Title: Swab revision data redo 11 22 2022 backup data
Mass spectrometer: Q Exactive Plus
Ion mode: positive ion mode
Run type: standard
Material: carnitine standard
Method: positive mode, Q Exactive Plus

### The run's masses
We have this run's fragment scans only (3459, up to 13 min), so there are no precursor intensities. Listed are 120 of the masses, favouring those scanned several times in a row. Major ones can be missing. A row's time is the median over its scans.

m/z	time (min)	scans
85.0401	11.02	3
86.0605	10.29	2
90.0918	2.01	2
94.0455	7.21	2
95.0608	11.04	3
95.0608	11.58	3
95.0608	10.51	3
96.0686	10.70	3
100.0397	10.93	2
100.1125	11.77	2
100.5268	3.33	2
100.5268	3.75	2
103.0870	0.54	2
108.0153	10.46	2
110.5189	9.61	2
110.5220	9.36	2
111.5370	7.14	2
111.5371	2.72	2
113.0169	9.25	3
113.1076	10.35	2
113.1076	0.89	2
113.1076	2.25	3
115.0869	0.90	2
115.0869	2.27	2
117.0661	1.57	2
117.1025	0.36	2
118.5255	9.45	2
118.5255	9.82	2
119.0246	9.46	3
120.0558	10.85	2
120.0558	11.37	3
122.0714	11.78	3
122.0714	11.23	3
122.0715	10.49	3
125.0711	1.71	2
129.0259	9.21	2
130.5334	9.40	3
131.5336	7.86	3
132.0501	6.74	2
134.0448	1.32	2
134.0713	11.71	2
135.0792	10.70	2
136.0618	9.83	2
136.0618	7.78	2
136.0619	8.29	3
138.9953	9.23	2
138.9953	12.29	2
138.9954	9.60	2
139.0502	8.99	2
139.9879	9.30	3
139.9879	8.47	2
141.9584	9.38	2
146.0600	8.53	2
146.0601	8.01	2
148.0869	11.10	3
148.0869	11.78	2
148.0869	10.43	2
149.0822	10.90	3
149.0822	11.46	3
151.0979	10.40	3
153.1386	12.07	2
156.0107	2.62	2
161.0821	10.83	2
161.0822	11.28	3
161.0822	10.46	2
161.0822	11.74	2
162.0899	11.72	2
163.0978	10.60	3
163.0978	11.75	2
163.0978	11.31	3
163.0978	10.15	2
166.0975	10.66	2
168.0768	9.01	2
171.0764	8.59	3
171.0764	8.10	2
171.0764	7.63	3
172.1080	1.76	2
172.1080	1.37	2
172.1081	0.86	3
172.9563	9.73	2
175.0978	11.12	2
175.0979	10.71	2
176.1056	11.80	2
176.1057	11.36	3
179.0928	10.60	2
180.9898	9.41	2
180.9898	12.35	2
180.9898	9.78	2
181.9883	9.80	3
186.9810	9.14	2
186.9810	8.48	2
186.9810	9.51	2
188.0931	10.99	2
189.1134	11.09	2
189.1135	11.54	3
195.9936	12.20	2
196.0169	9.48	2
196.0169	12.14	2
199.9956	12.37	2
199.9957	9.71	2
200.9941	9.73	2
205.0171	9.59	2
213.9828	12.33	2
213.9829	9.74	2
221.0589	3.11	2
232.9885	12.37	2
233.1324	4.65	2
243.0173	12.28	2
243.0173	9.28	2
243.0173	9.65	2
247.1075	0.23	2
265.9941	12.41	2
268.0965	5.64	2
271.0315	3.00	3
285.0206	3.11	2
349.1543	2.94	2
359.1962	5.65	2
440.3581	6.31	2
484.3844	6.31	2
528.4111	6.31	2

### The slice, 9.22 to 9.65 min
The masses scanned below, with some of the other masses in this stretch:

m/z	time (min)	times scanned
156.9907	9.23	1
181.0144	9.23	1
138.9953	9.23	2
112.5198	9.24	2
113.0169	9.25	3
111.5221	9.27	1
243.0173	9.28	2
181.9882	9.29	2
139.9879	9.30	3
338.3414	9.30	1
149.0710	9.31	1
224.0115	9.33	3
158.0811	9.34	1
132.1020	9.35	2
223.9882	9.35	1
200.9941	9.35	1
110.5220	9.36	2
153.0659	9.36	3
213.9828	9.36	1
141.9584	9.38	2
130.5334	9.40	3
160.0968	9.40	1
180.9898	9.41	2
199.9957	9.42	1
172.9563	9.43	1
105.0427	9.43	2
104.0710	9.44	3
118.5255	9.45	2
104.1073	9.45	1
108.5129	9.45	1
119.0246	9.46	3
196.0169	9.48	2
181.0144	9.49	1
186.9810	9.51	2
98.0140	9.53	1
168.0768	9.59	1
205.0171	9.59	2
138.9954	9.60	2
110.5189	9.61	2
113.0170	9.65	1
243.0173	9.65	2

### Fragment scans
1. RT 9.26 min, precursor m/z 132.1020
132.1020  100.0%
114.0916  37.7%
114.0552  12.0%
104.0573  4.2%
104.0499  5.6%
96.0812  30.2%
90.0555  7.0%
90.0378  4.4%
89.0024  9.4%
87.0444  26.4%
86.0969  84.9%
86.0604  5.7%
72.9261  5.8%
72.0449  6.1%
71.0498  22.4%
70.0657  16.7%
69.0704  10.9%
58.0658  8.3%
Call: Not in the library, but it fragments like a known compound (CC(CO)NC(C)(C)C(=O)O) offset by -30.0106 = -CH2O. Formula C6H13NO2, [M+H]+. Treat the relationship as a lead only.

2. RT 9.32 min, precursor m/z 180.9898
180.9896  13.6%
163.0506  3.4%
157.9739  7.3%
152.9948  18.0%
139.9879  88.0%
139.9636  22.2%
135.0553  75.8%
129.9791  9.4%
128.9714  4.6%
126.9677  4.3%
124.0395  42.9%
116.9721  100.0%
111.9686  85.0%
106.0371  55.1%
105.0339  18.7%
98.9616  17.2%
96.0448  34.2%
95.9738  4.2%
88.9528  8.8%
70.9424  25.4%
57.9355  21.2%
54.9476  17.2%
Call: Reads as inorganic or metal-containing ion. Estimated probability 0.80.

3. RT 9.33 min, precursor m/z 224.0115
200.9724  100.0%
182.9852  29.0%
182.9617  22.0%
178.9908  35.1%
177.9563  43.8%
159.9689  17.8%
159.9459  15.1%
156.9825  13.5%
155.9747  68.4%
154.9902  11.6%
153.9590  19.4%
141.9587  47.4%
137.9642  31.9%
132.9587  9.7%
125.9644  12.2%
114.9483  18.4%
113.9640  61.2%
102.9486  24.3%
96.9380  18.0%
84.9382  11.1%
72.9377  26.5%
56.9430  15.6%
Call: Reads as inorganic or metal-containing ion. Estimated probability 0.80.

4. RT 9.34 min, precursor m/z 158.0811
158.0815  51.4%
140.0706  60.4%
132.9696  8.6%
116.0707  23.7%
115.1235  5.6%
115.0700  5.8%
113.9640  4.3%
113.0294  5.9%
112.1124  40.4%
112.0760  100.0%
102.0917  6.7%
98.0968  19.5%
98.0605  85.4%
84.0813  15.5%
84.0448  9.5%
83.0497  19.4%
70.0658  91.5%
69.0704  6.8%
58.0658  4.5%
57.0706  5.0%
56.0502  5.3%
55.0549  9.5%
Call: Assigned product ions: 140.0706 C7H10NO2+, 112.0760 C6H10NO+, 98.0605 C5H8NO+, 70.0658 C4H8N+. Composition C7H12NO3+; not identified further. Estimated probability 1.00.

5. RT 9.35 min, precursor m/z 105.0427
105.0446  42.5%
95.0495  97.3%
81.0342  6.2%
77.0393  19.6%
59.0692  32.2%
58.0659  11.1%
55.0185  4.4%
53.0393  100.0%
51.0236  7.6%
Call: Fragments with one fitting formula: 53.0393 C4H5+, 51.0236 C4H3+.

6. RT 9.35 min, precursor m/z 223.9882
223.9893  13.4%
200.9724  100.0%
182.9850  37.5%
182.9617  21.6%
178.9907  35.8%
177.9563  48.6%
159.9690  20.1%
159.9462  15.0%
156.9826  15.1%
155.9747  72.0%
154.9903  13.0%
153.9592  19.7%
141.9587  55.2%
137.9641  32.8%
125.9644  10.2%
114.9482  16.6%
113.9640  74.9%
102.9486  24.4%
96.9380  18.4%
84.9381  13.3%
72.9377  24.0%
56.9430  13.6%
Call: Reads as inorganic or metal-containing ion. Estimated probability 0.80.

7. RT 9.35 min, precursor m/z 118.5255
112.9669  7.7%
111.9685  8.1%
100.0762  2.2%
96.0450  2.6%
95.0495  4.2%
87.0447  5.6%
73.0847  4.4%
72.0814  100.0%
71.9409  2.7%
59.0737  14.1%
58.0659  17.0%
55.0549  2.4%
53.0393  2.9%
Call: No annotation.

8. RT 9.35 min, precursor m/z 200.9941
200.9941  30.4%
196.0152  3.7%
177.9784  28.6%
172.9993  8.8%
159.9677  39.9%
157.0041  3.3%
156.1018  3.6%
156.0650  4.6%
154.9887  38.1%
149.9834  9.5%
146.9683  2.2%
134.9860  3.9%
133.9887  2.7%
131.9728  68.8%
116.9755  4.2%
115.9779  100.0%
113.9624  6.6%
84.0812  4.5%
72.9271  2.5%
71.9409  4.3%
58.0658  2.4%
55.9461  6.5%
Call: Reads as inorganic or metal-containing ion. Estimated probability 0.80.

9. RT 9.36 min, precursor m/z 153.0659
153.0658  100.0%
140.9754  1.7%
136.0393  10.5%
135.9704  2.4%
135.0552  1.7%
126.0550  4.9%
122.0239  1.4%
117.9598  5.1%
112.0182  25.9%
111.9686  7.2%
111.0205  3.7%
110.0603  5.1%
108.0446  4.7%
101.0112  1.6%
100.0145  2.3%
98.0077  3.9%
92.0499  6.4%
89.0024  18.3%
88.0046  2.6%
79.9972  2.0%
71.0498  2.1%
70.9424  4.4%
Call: Mass differences fit NH3 to 136.0393, HCN to 126.0550, HNCO to 110.0603, CH3NO to 108.0446. Likely formula C7H8N2O2 ([M+H]+, ion C7H9N2O2+).

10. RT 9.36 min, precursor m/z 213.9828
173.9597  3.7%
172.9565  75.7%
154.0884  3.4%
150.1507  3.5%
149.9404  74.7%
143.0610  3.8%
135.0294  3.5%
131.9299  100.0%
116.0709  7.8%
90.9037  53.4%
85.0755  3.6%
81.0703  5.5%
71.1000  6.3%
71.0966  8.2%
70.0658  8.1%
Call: Reads as inorganic or metal-containing ion. Estimated probability 0.80.

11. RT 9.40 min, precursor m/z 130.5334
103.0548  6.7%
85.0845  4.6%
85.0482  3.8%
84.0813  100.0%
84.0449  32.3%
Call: No confident match or formula.

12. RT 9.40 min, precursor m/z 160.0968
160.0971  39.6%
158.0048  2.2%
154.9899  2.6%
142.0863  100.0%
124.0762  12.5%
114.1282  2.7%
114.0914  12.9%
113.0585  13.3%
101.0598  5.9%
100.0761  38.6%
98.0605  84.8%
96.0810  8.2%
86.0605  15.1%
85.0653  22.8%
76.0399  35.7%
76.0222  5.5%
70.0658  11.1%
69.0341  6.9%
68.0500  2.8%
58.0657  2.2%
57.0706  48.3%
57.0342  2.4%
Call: Peaks explained: 142.0863 C7H12NO2+, 100.0761 C5H10NO+, 98.0605 C5H8NO+, 57.0706 C4H9+. Likely formula C7H13NO3 ([M+H]+, ion C7H14NO3+). Estimated probability 0.96.

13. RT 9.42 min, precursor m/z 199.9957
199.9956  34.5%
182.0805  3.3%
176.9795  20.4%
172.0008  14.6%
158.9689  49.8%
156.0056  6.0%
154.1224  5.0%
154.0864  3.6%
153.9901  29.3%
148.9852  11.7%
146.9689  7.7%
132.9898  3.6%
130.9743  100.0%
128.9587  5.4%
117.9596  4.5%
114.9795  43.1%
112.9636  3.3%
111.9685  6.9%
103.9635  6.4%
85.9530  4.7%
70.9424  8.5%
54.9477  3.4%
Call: Reads as inorganic or metal-containing ion. Estimated probability 0.80.

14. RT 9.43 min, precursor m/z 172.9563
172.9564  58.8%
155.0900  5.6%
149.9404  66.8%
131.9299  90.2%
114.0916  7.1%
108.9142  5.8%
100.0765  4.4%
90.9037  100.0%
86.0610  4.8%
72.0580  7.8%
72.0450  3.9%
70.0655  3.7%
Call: Reads as inorganic or metal-containing ion. Estimated probability 0.80.

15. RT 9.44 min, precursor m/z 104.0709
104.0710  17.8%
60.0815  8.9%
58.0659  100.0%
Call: Likely formula C4H9NO2 ([M+H]+, ion C4H10NO2+). Estimated probability 0.96. Class: Carboxylic acids and derivatives.

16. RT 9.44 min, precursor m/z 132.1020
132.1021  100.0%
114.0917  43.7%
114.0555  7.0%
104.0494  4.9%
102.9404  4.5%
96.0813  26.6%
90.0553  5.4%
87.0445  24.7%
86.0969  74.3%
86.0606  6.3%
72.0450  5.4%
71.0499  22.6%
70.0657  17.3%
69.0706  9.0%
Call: Likely formula C6H13NO2 ([M+H]+, ion C6H14NO2+). Estimated probability 0.99. Class: Carboxylic acids and derivatives.

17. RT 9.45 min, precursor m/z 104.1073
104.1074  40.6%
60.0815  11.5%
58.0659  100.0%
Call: Fragments: 60.0815 C3H10N+, 58.0659 C3H8N+. Composition C5H14NO+; not identified further. Estimated probability 1.00. Class: Organonitrogen compounds.

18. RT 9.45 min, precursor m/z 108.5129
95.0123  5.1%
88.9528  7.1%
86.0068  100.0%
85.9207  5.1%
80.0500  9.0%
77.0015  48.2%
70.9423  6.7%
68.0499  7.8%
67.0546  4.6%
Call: Unassigned.

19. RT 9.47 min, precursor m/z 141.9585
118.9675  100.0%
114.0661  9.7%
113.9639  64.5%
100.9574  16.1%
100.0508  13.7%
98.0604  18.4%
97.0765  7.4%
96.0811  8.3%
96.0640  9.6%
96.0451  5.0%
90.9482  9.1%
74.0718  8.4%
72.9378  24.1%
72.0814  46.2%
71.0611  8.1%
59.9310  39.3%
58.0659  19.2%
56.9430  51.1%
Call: Reads as inorganic or metal-containing ion. Estimated probability 0.80.

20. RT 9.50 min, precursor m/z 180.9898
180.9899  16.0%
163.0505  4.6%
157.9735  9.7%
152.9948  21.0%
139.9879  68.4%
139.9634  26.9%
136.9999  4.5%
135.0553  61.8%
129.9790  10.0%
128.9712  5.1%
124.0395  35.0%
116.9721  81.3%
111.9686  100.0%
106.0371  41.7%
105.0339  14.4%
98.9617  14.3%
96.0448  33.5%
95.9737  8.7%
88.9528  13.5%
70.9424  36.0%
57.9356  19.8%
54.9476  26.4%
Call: Reads as inorganic or metal-containing ion. Estimated probability 0.80.

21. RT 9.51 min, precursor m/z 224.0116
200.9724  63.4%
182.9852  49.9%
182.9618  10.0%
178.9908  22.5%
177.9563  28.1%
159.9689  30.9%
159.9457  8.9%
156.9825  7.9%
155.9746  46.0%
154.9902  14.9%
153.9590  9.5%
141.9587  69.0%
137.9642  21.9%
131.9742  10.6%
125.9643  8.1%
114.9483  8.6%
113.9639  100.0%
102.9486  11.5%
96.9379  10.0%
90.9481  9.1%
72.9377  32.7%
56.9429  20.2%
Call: Reads as inorganic or metal-containing ion. Estimated probability 0.80.

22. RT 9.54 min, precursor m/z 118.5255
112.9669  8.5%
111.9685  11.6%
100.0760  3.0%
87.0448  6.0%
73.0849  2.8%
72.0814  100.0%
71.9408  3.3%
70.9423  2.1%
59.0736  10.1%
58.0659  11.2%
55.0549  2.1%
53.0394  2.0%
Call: Unassigned.

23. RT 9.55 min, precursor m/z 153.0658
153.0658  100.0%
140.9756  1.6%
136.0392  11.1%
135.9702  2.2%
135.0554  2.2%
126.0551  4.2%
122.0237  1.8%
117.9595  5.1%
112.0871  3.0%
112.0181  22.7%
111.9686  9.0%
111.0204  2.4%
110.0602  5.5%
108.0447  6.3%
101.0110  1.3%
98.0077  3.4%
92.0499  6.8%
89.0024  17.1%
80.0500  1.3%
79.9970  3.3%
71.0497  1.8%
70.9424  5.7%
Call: Mass differences fit NH3 to 136.0392, HCN to 126.0551, HNCO to 110.0602, CH3NO to 108.0447. Peaks explained: 136.0392 C7H6NO2+, 108.0447 C6H6NO+, 92.0499 C6H6N+. Likely formula C7H8N2O2 ([M+H]+, ion C7H9N2O2+).

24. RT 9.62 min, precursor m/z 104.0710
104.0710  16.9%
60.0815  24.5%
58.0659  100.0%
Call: Assigned ions: 60.0815 C3H10N+, 58.0659 C3H8N+. Likely formula C4H9NO2 ([M+H]+, ion C4H10NO2+). Estimated probability 0.97. Class: Carboxylic acids and derivatives.

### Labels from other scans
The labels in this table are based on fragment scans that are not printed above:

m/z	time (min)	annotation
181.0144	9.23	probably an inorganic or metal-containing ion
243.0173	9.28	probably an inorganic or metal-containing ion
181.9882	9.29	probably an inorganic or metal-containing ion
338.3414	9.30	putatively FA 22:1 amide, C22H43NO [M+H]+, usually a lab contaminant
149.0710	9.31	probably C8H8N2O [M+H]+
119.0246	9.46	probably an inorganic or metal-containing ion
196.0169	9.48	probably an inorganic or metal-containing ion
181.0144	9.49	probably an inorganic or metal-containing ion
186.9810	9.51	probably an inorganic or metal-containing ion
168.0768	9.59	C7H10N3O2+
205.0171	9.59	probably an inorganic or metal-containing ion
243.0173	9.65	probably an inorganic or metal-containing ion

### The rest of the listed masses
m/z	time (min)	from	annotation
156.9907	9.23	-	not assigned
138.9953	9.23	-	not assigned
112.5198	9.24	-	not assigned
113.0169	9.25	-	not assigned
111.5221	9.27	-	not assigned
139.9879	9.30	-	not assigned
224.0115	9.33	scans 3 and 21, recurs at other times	probably an inorganic or metal-containing ion (perhaps background, or a peak's tail)
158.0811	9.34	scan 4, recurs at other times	C7H12NO3+ (perhaps background, or a peak's tail)
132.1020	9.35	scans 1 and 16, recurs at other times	probably C6H13NO2 [M+H]+ (perhaps background, or a peak's tail)
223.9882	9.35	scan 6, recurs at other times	probably an inorganic or metal-containing ion (perhaps background, or a peak's tail)
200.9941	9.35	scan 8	probably an inorganic or metal-containing ion
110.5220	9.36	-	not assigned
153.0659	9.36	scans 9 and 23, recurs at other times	probably C7H8N2O2 [M+H]+ (perhaps background, or a peak's tail)
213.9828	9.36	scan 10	probably an inorganic or metal-containing ion
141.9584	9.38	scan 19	probably an inorganic or metal-containing ion
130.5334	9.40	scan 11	not assigned
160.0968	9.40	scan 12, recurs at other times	probably C7H13NO3 [M+H]+ (perhaps background, or a peak's tail)
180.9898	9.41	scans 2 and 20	probably an inorganic or metal-containing ion
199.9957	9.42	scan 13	probably an inorganic or metal-containing ion
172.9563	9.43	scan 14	probably an inorganic or metal-containing ion
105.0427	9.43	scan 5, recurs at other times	not assigned (perhaps background, or a peak's tail)
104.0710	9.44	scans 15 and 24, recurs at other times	probably C4H9NO2 [M+H]+ (perhaps background, or a peak's tail)
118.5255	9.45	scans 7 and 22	not assigned
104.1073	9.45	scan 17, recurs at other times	C5H14NO+ (perhaps background, or a peak's tail)
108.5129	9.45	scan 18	not assigned
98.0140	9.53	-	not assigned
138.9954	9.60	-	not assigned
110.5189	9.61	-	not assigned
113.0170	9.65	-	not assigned